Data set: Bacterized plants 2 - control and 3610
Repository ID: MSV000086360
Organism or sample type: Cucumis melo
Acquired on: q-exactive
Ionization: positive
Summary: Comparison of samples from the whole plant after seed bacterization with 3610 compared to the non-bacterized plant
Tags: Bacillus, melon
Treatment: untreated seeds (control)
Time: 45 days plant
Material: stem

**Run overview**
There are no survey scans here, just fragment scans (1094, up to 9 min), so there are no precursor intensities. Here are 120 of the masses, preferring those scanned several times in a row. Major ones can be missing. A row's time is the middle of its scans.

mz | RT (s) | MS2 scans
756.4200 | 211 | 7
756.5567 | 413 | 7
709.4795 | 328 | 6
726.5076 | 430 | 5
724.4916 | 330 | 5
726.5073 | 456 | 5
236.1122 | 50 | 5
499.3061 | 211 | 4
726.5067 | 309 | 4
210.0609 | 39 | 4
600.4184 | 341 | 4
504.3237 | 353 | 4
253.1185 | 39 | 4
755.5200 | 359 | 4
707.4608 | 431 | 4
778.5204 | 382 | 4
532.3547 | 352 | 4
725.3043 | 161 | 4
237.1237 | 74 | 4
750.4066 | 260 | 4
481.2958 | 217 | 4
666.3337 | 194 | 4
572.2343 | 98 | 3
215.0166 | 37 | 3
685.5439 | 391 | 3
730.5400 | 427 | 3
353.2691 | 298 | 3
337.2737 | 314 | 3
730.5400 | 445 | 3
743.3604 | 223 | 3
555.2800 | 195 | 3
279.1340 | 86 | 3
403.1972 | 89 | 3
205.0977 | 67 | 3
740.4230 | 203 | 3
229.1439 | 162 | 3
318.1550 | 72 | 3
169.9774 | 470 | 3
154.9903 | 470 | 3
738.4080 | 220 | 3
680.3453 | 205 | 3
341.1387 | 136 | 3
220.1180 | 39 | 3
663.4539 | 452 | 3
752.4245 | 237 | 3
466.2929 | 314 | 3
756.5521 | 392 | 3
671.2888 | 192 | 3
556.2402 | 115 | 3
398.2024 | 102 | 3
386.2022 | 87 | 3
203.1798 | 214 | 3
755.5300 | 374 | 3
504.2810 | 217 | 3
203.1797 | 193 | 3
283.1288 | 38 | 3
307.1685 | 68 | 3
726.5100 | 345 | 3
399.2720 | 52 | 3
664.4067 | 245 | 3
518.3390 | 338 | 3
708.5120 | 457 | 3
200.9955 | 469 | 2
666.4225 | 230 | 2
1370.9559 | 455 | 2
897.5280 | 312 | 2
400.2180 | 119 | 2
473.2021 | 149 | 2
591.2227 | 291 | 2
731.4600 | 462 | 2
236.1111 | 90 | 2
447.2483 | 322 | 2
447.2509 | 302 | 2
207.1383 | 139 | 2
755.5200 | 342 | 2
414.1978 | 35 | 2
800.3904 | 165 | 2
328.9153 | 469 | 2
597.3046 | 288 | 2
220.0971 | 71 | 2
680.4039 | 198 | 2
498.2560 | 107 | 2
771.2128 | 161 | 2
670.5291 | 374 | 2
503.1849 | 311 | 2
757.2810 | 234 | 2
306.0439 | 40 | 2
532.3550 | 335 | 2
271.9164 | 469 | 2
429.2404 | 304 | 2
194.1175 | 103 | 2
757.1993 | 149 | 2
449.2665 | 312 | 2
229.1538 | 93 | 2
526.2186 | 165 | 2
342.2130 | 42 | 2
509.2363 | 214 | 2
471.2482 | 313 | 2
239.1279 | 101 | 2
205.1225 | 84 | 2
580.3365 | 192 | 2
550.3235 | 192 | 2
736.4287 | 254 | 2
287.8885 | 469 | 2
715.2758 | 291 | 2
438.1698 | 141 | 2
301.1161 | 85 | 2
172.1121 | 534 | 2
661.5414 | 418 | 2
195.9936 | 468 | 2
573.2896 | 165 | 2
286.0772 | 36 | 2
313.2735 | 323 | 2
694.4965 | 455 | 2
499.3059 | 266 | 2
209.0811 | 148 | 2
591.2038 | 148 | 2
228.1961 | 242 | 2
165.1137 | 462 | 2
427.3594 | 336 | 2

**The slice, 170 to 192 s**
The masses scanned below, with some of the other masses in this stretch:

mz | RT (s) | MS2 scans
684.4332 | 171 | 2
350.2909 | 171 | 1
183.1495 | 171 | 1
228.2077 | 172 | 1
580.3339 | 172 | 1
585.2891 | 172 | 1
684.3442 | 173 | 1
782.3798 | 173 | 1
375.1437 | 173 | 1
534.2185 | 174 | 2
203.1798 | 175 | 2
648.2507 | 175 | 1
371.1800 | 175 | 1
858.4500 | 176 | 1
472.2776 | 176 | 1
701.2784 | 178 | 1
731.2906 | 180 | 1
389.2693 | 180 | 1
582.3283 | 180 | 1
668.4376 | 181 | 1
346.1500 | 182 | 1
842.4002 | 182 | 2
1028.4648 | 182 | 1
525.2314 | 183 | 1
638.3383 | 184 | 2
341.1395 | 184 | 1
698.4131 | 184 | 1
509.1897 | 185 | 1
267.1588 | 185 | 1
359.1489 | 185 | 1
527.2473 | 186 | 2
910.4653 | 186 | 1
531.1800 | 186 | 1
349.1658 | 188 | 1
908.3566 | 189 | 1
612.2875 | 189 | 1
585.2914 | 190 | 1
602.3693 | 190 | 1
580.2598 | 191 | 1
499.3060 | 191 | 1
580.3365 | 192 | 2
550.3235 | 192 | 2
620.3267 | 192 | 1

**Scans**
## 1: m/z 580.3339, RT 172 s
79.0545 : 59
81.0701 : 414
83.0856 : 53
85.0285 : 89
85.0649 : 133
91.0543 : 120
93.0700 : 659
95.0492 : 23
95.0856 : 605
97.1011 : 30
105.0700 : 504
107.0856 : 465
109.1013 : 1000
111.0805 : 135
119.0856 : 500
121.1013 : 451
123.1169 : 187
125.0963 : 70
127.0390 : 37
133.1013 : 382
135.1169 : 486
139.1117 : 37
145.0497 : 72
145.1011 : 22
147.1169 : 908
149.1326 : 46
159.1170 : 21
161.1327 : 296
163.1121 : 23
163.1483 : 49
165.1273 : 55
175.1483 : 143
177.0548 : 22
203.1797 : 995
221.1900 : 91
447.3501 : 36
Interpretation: C27H50NO12+; most likely C27H46O12 as [M+NH4]+. No structure assigned. (p = 0.99). Likely class: Prenol lipids.
Peak formulas, by exact mass:
- 221.1900 C15H25O+
- 203.1797 C15H23+
- 175.1483 C13H19+
- 165.1273 C11H17O+
- 163.1483 C12H19+
- 161.1327 C12H17+
- 149.1326 C11H17+
- 147.1169 C11H15+
- 145.0497 C6H9O4+
- 135.1169 C10H15+
- 133.1013 C10H13+
- 125.0963 C8H13O+
- 123.1169 C9H15+
- 121.1013 C9H13+
- 119.0856 C9H11+
- 111.0805 C7H11O+
- 109.1013 C8H13+
- 107.0856 C8H11+
- 105.0700 C8H9+
- 95.0856 C7H11+
- 93.0700 C7H9+
- 91.0543 C7H7+
- 85.0649 C5H9O+
- 85.0285 C4H5O2+
- 83.0856 C6H11+
- 81.0701 C6H9+
- 79.0545 C6H7+

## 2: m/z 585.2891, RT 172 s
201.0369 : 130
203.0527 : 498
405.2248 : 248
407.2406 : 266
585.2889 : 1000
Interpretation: Elutes with scan 1, and together they fit one molecule, C27H46O12, as [M+NH4]+ there and [M+Na]+ here. That would make the ion C27H46NaO12+.
Peak formulas, by exact mass:
- 585.2889 C27H46NaO12+ precursor
- 407.2406 C21H36NaO6+ (C6H10O6 lost)
- 405.2248 C21H34NaO6+ (C6H12O6 lost)
- 203.0527 C6H12NaO6+
- 201.0369 C6H10NaO6+

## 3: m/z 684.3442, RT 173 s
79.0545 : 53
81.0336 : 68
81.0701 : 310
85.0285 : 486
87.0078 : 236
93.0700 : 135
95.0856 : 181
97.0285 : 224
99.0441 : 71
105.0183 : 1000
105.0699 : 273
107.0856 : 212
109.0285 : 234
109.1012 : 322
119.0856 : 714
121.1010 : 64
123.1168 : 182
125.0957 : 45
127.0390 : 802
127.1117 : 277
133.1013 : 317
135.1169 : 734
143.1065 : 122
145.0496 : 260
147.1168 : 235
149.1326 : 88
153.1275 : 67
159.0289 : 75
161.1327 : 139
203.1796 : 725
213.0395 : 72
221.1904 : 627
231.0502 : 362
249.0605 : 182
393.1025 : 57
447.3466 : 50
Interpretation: C30H54NO16+; most likely C30H50O16 as [M+NH4]+. No structure assigned. (p = 0.99).
Peak formulas, by exact mass:
- 447.3466 C28H47O4+
- 393.1025 C15H21O12+
- 249.0605 C9H13O8+
- 231.0502 C9H11O7+
- 221.1904 C15H25O+
- 213.0395 C9H9O6+
- 203.1796 C15H23+
- 161.1327 C12H17+
- 159.0289 C6H7O5+
- 153.1275 C10H17O+
- 149.1326 C11H17+
- 147.1168 C11H15+
- 145.0496 C6H9O4+
- 143.1065 C8H15O2+
- 135.1169 C10H15+
- 133.1013 C10H13+
- 127.1117 C8H15O+
- 127.0390 C6H7O3+
- 125.0957 C8H13O+
- 123.1168 C9H15+
- 121.1010 C9H13+
- 119.0856 C9H11+
- 109.1012 C8H13+
- 109.0285 C6H5O2+
- 107.0856 C8H11+
- 105.0699 C8H9+
- 105.0183 C3H5O4+
- 99.0441 C5H7O2+
- 97.0285 C5H5O2+
- 95.0856 C7H11+
- 93.0700 C7H9+
- 87.0078 C3H3O3+
- 85.0285 C4H5O2+
- 81.0701 C6H9+
- 81.0336 C5H5O+
- 79.0545 C6H7+

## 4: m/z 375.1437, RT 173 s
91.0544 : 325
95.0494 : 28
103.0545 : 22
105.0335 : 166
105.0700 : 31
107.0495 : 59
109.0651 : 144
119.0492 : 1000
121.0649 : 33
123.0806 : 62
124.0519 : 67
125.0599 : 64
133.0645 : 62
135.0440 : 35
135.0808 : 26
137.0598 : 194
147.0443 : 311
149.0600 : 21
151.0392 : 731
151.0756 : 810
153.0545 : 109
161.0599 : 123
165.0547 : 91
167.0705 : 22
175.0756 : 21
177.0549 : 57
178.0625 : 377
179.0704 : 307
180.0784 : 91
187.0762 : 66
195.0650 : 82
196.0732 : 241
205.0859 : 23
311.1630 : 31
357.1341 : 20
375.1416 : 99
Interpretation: C20H23O7+; most likely C20H22O7 as [M+H]+. No structure assigned. (p = 0.88).
Peak formulas, by exact mass:
- 375.1416 C20H23O7+ precursor
- 196.0732 C10H12O4+•
- 195.0650 C10H11O4+ (C10H12O3 lost)
- 187.0762 C12H11O2+ (C8H12O5 lost)
- 179.0704 C10H11O3+ (C10H12O4 lost)
- 178.0625 C10H10O3+•
- 177.0549 C10H9O3+ (C10H14O4 lost)
- 165.0547 C9H9O3+
- 161.0599 C10H9O2+
- 153.0545 C8H9O3+
- 151.0756 C9H11O2+
- 151.0392 C8H7O3+
- 147.0443 C9H7O2+
- 137.0598 C8H9O2+
- 133.0645 C9H9O+
- 125.0599 C7H9O2+
- 123.0806 C8H11O+
- 119.0492 C8H7O+
- 109.0651 C7H9O+
- 107.0495 C7H7O+
- 105.0335 C7H5O+
- 91.0544 C7H7+

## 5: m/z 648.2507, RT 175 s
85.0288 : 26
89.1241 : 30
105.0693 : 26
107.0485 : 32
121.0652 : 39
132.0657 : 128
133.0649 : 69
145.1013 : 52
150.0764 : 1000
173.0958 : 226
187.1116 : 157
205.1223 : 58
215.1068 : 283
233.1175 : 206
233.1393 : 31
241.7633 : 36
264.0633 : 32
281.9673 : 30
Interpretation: Level 4: C28H42NO16+.
Peak formulas, by exact mass:
- 233.1175 C14H17O3+
- 215.1068 C14H15O2+
- 205.1223 C13H17O2+
- 187.1116 C13H15O+
- 173.0958 C12H13O+
- 150.0764 C5H12NO4+
- 145.1013 C11H13+
- 133.0649 C9H9O+

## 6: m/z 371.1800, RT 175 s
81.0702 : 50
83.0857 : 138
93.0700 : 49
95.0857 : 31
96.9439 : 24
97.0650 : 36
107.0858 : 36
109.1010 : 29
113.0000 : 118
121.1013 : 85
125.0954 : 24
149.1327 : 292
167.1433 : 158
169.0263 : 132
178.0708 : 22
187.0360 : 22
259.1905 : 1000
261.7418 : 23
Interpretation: Fragments with one fitting formula: 167.1433 C11H19O+, 149.1327 C11H17+, 121.1013 C9H13+, 83.0857 C6H11+.

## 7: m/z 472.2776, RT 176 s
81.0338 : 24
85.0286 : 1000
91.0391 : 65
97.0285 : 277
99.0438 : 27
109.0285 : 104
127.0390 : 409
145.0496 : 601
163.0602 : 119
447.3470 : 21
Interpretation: C20H42NO11+; most likely C20H38O11 as [M+NH4]+. No structure assigned. (p = 0.99). Likely class: Fatty Acyls.
Ranked candidates for C20H38O11 [M+NH4]+:
- CCCCCCCCOC1OC(CO)C(OC2OC(CO)C(O)C(O)C2O)C(O)C1O (18%)
- none of these (82%)
Peak formulas, by exact mass:
- 163.0602 C6H11O5+
- 145.0496 C6H9O4+
- 127.0390 C6H7O3+
- 109.0285 C6H5O2+
- 97.0285 C5H5O2+
- 91.0391 C3H7O3+
- 85.0286 C4H5O2+

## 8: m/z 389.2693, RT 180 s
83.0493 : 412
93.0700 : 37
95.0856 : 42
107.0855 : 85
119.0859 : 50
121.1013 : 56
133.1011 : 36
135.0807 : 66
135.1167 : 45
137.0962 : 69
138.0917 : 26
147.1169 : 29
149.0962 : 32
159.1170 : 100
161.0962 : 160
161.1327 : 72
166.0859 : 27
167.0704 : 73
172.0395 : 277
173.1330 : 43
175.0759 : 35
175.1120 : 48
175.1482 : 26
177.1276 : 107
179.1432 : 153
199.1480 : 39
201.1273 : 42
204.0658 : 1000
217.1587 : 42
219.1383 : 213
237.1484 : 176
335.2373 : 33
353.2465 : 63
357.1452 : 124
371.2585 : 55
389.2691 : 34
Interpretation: Best ion formula, uncertain: C24H37O4+. The call may need more than this one scan. Much of the strong signal is not assigned to this ion.

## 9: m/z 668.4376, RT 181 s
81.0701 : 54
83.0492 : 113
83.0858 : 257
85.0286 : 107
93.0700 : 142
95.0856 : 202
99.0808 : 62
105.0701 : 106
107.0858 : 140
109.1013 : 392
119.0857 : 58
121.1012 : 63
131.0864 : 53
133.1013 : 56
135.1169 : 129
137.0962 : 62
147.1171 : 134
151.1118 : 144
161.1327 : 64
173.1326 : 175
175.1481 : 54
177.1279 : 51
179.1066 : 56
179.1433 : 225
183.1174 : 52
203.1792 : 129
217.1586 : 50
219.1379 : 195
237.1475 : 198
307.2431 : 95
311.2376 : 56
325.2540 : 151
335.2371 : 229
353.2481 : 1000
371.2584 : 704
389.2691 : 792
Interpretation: C36H62NO10+; most likely C36H58O10 as [M+NH4]+. No structure assigned. (p = 0.89). Likely class: Steroids and steroid derivatives.
Peak formulas, by exact mass:
- 389.2691 C24H37O4+
- 371.2584 C24H35O3+
- 353.2481 C24H33O2+
- 335.2371 C24H31O+
- 325.2540 C23H33O+
- 311.2376 C22H31O+
- 307.2431 C23H31+
- 237.1475 C14H21O3+
- 219.1379 C14H19O2+
- 217.1586 C15H21O+
- 203.1792 C15H23+
- 183.1174 C14H15+
- 179.1433 C12H19O+
- 179.1066 C11H15O2+
- 177.1279 C12H17O+
- 175.1481 C13H19+
- 173.1326 C13H17+
- 161.1327 C12H17+
- 151.1118 C10H15O+
- 147.1171 C11H15+
- 137.0962 C9H13O+
- 135.1169 C10H15+
- 133.1013 C10H13+
- 131.0864 C10H11+
- 121.1012 C9H13+
- 119.0857 C9H11+
- 109.1013 C8H13+
- 107.0858 C8H11+
- 105.0701 C8H9+
- 99.0808 C6H11O+
- 95.0856 C7H11+
- 93.0700 C7H9+
- 85.0286 C4H5O2+
- 83.0858 C6H11+
- 83.0492 C5H7O+
- 81.0701 C6H9+

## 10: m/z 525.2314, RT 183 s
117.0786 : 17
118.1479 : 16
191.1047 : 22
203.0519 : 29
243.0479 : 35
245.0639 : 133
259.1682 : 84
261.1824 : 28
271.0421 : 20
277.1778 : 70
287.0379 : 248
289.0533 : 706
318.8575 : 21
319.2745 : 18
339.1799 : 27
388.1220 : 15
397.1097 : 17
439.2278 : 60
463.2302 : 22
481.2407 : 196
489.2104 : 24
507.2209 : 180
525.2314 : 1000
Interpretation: C24H38NaO11+; most likely C24H38O11 as [M+Na]+. No structure assigned. (p = 0.93).
Peak formulas, by exact mass:
- 525.2314 C24H38NaO11+ precursor
- 507.2209 C24H36NaO10+ (H2O lost)
- 481.2407 C23H38NaO9+ (CO2 lost)
- 289.0533 C9H14NaO9+
- 287.0379 C9H12NaO9+
- 277.1778 C15H26NaO3+
- 245.0639 C8H14NaO7+
- 243.0479 C8H12NaO7+
- 203.0519 C6H12NaO6+

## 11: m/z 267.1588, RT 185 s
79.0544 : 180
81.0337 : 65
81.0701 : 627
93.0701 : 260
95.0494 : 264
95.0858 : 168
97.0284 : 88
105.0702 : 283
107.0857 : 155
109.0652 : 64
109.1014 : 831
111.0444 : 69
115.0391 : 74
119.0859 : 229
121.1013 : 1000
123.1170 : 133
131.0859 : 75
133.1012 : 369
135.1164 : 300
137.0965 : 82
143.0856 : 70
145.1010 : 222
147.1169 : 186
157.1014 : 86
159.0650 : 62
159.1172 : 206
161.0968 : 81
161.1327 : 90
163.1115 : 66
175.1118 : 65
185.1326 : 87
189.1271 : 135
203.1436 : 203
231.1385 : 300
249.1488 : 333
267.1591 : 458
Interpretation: Composition C15H23O4+; not identified further. (p = 1.00).
Peak formulas, by exact mass:
- 267.1591 C15H23O4+ precursor
- 249.1488 C15H21O3+ (H2O lost)
- 231.1385 C15H19O2+ (2 H2O lost)
- 203.1436 C14H19O+ (CH2O2 + H2O lost)
- 189.1271 C13H17O+ (C2H6O3 lost)
- 185.1326 C14H17+
- 175.1118 C12H15O+ (C3H8O3 lost)
- 163.1115 C11H15O+ (C4H8O3 lost)
- 161.1327 C12H17+ (C3H6O4 lost)
- 161.0968 C11H13O+ (C4H10O3 lost)
- 159.1172 C12H15+ (C3H8O4 lost)
- 159.0650 C7H11O4+ (C8H12 lost)
- 157.1014 C12H13+
- 147.1169 C11H15+ (C4H8O4 lost)
- 145.1010 C11H13+ (C4H10O4 lost)
- 143.0856 C11H11+
- 137.0965 C9H13O+ (C6H10O3 lost)
- 135.1164 C10H15+ (C5H8O4 lost)
- 133.1012 C10H13+ (C5H10O4 lost)
- 131.0859 C10H11+ (C5H12O4 lost)
- 123.1170 C9H15+ (C6H8O4 lost)
- 121.1013 C9H13+ (C6H10O4 lost)
- 119.0859 C9H11+ (C6H12O4 lost)
- 115.0391 C5H7O3+ (C10H16O lost)
- 111.0444 C6H7O2+ (C9H16O2 lost)
- 109.1014 C8H13+ (C7H10O4 lost)
- 109.0652 C7H9O+ (C8H14O3 lost)
- 107.0857 C8H11+ (C7H12O4 lost)
- 105.0702 C8H9+ (C7H14O4 lost)
- 97.0284 C5H5O2+ (C10H18O2 lost)
- 95.0858 C7H11+ (C8H12O4 lost)
- 95.0494 C6H7O+ (C9H16O3 lost)
- 93.0701 C7H9+ (C8H14O4 lost)
- 81.0701 C6H9+ (C9H14O4 lost)
- 81.0337 C5H5O+ (C10H18O3 lost)
- 79.0544 C6H7+ (C9H16O4 lost)

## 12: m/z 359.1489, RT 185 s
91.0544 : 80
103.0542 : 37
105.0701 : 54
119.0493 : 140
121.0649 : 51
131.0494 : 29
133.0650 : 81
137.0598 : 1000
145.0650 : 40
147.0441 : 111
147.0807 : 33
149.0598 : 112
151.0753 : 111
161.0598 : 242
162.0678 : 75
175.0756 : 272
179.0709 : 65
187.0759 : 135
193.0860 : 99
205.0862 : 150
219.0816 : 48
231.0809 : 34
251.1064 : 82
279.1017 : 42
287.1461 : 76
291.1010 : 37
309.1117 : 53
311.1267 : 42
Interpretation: [M+H-H2O]+ of C20H24O7; a weak lead is COc1cc(C(O)C(CO)Oc2ccc(C=CCO)cc2OC)ccc1O or something close to it. (p = 0.52).
Ranked candidates for C20H24O7 [M+H-H2O]+:
- COc1cc(C(O)C(CO)Oc2ccc(C=CCO)cc2OC)ccc1O (36%)
- none of these (64%)
Peak formulas, by exact mass:
- 311.1267 C19H19O4+ (CH4O2 lost)
- 309.1117 C19H17O4+
- 279.1017 C18H15O3+
- 251.1064 C17H15O2+ (C3H8O4 lost)
- 205.0862 C12H13O3+ (C8H10O3 lost)
- 193.0860 C11H13O3+ (C9H10O3 lost)
- 187.0759 C12H11O2+ (C8H12O4 lost)
- 179.0709 C10H11O3+ (C10H12O3 lost)
- 175.0756 C11H11O2+ (C9H12O4 lost)
- 161.0598 C10H9O2+ (C10H14O4 lost)
- 151.0753 C9H11O2+
- 149.0598 C9H9O2+
- 147.0441 C9H7O2+
- 137.0598 C8H9O2+
- 133.0650 C9H9O+
- 121.0649 C8H9O+
- 119.0493 C8H7O+
- 105.0701 C8H9+
- 91.0544 C7H7+

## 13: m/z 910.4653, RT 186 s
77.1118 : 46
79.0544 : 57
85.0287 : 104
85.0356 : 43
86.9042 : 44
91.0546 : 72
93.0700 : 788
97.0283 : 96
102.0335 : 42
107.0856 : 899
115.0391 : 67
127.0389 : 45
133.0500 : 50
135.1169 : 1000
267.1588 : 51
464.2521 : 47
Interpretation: CC1(C)C2CC=C(COC3OC(COC4OCC(O)(CO)C4O)C(O)C(O)C3O)C1C2 or a close isomer (C21H34O10, [2M+NH4]+). This ion alone may not settle the call. (p = 0.91).
Peak formulas, by exact mass:
- 267.1588 C15H23O4+
- 135.1169 C10H15+
- 133.0500 C5H9O4+
- 127.0389 C6H7O3+
- 115.0391 C5H7O3+
- 107.0856 C8H11+
- 102.0335 C7H4N+
- 97.0283 C5H5O2+
- 93.0700 C7H9+
- 91.0546 C7H7+
- 85.0287 C4H5O2+
- 79.0544 C6H7+

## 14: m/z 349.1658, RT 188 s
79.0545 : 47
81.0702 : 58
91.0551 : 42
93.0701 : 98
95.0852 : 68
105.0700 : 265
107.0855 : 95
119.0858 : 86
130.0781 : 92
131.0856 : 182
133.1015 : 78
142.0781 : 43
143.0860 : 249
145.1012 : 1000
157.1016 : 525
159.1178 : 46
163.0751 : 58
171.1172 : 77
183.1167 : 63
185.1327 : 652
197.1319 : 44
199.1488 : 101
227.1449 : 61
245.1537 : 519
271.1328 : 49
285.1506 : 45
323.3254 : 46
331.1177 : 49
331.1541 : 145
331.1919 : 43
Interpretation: Best ion formula, uncertain: C19H25O6+. (p = 0.51).
Peak formulas, by exact mass:
- 331.1541 C19H23O5+ (H2O lost)
- 271.1328 C17H19O3+ (C2H6O3 lost)
- 245.1537 C16H21O2+ (C3H4O4 lost)
- 199.1488 C15H19+ (C4H6O6 lost)
- 197.1319 C15H17+ (C4H8O6 lost)
- 185.1327 C14H17+ (C5H8O6 lost)
- 183.1167 C14H15+ (C5H10O6 lost)
- 171.1172 C13H15+ (C6H10O6 lost)
- 163.0751 C10H11O2+ (C9H14O4 lost)
- 159.1178 C12H15+ (C7H10O6 lost)
- 157.1016 C12H13+ (C7H12O6 lost)
- 145.1012 C11H13+
- 143.0860 C11H11+
- 133.1015 C10H13+
- 131.0856 C10H11+
- 119.0858 C9H11+
- 107.0855 C8H11+
- 105.0700 C8H9+
- 95.0852 C7H11+
- 93.0701 C7H9+
- 91.0551 C7H7+
- 81.0702 C6H9+
- 79.0545 C6H7+

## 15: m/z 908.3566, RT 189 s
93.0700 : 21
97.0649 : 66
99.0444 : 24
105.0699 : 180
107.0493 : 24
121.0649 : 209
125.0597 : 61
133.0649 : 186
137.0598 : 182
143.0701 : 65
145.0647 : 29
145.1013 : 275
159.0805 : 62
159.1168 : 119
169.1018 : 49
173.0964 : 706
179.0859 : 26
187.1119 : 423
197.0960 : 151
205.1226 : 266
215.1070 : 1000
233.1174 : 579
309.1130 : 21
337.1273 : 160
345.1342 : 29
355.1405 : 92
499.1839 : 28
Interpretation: Fragments with one fitting formula: 159.1168 C12H15+, 145.1013 C11H13+, 121.0649 C8H9O+, 105.0699 C8H9+, 97.0649 C6H9O+.

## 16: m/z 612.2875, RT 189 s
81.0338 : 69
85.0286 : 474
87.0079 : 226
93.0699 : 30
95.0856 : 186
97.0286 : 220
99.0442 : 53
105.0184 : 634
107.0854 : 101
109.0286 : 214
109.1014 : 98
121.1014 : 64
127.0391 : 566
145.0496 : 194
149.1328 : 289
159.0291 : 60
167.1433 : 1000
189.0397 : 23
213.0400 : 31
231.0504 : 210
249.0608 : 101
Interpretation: Fragments with one fitting formula: 167.1433 C11H19O+, 149.1328 C11H17+, 127.0391 C6H7O3+, 121.1014 C9H13+, 109.1014 C8H13+, 109.0286 C6H5O2+, 107.0854 C8H11+, 105.0184 C3H5O4+, 99.0442 C5H7O2+, 97.0286 C5H5O2+, 95.0856 C7H11+, 87.0079 C3H3O3+, 85.0286 C4H5O2+, 81.0338 C5H5O+.

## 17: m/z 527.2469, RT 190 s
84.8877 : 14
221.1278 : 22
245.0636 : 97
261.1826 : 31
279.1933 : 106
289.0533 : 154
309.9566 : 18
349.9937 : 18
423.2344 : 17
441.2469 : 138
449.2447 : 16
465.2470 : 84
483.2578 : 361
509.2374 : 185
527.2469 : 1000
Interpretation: C24H40NaO11+; most likely C24H40O11 as [M+Na]+. No structure assigned. (p = 0.75).
Peak formulas, by exact mass:
- 527.2469 C24H40NaO11+ precursor
- 509.2374 C24H38NaO10+ (H2O lost)
- 483.2578 C23H40NaO9+ (CO2 lost)
- 465.2470 C23H38NaO8+ (CH2O3 lost)
- 441.2469 C21H38NaO8+ (C3H2O3 lost)
- 423.2344 C21H36NaO7+ (C3H4O4 lost)
- 289.0533 C9H14NaO9+
- 279.1933 C15H28NaO3+
- 261.1826 C15H26NaO2+
- 245.0636 C8H14NaO7+

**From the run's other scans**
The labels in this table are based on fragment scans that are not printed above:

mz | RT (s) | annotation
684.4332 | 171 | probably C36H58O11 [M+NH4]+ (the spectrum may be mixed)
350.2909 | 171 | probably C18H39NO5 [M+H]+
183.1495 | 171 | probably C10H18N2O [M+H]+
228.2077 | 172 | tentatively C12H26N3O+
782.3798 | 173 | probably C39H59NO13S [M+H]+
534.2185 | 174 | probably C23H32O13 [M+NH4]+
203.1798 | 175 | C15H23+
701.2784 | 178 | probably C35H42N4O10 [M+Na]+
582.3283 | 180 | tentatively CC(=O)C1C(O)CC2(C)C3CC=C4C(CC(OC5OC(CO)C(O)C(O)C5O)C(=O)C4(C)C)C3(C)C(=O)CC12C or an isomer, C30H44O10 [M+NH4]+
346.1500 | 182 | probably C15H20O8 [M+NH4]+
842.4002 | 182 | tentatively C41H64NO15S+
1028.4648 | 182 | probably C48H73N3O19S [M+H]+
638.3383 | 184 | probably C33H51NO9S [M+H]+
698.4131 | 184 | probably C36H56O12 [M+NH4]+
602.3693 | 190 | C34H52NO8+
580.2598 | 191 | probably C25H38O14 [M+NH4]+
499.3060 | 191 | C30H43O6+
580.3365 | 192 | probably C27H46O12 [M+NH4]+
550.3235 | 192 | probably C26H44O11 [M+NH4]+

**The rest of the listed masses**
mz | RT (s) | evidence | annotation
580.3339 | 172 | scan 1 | probably C27H46O12 [M+NH4]+
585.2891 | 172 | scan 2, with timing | probably [M+Na]+ of the molecule that gives 580.3339 (C27H46O12)
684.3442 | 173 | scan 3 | probably C30H50O16 [M+NH4]+
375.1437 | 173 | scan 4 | probably C20H22O7 [M+H]+
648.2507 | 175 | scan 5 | C28H42NO16+
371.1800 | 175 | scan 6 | unknown
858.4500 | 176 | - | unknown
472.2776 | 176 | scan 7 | probably C20H38O11 [M+NH4]+
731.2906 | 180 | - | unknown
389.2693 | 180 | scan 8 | tentatively C24H37O4+ (the spectrum may be mixed)
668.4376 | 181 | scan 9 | probably C36H58O10 [M+NH4]+
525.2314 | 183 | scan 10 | probably C24H38O11 [M+Na]+
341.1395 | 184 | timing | probably [M+H-2H2O]+ of the molecule that gives 359.1489 (tentatively COc1cc(C(O)C(CO)Oc2ccc(C=CCO)cc2OC)ccc1O or an isomer)
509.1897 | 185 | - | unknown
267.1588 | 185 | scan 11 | C15H23O4+
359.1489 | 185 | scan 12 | tentatively COc1cc(C(O)C(CO)Oc2ccc(C=CCO)cc2OC)ccc1O or an isomer, C20H24O7 [M+H-H2O]+
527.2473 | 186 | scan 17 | probably C24H40O11 [M+Na]+
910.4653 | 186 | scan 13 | likely CC1(C)C2CC=C(COC3OC(COC4OCC(O)(CO)C4O)C(O)C(O)C3O)C1C2 or an isomer, C21H34O10 [2M+NH4]+
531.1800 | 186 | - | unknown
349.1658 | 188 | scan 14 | tentatively C19H25O6+
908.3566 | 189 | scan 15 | unknown
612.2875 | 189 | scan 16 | unknown
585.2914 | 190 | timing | probably [M+Na]+ of the molecule that gives 580.3365 (C27H46O12)
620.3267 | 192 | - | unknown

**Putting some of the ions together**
- At 172 s, 2 masses probably come from one molecule, C27H46O12: 580.3339 [M+NH4]+ and 585.2891 [M+Na]+.
- At 185 s, 2 masses probably come from one molecule, tentatively COc1cc(C(O)C(CO)Oc2ccc(C=CCO)cc2OC)ccc1O or an isomer (C20H24O7): 359.1489 [M+H-H2O]+ and 341.1395 [M+H-2H2O]+.
- At 192 s, 2 masses probably come from one molecule, C27H46O12: 580.3365 [M+NH4]+ and 585.2914 [M+Na]+.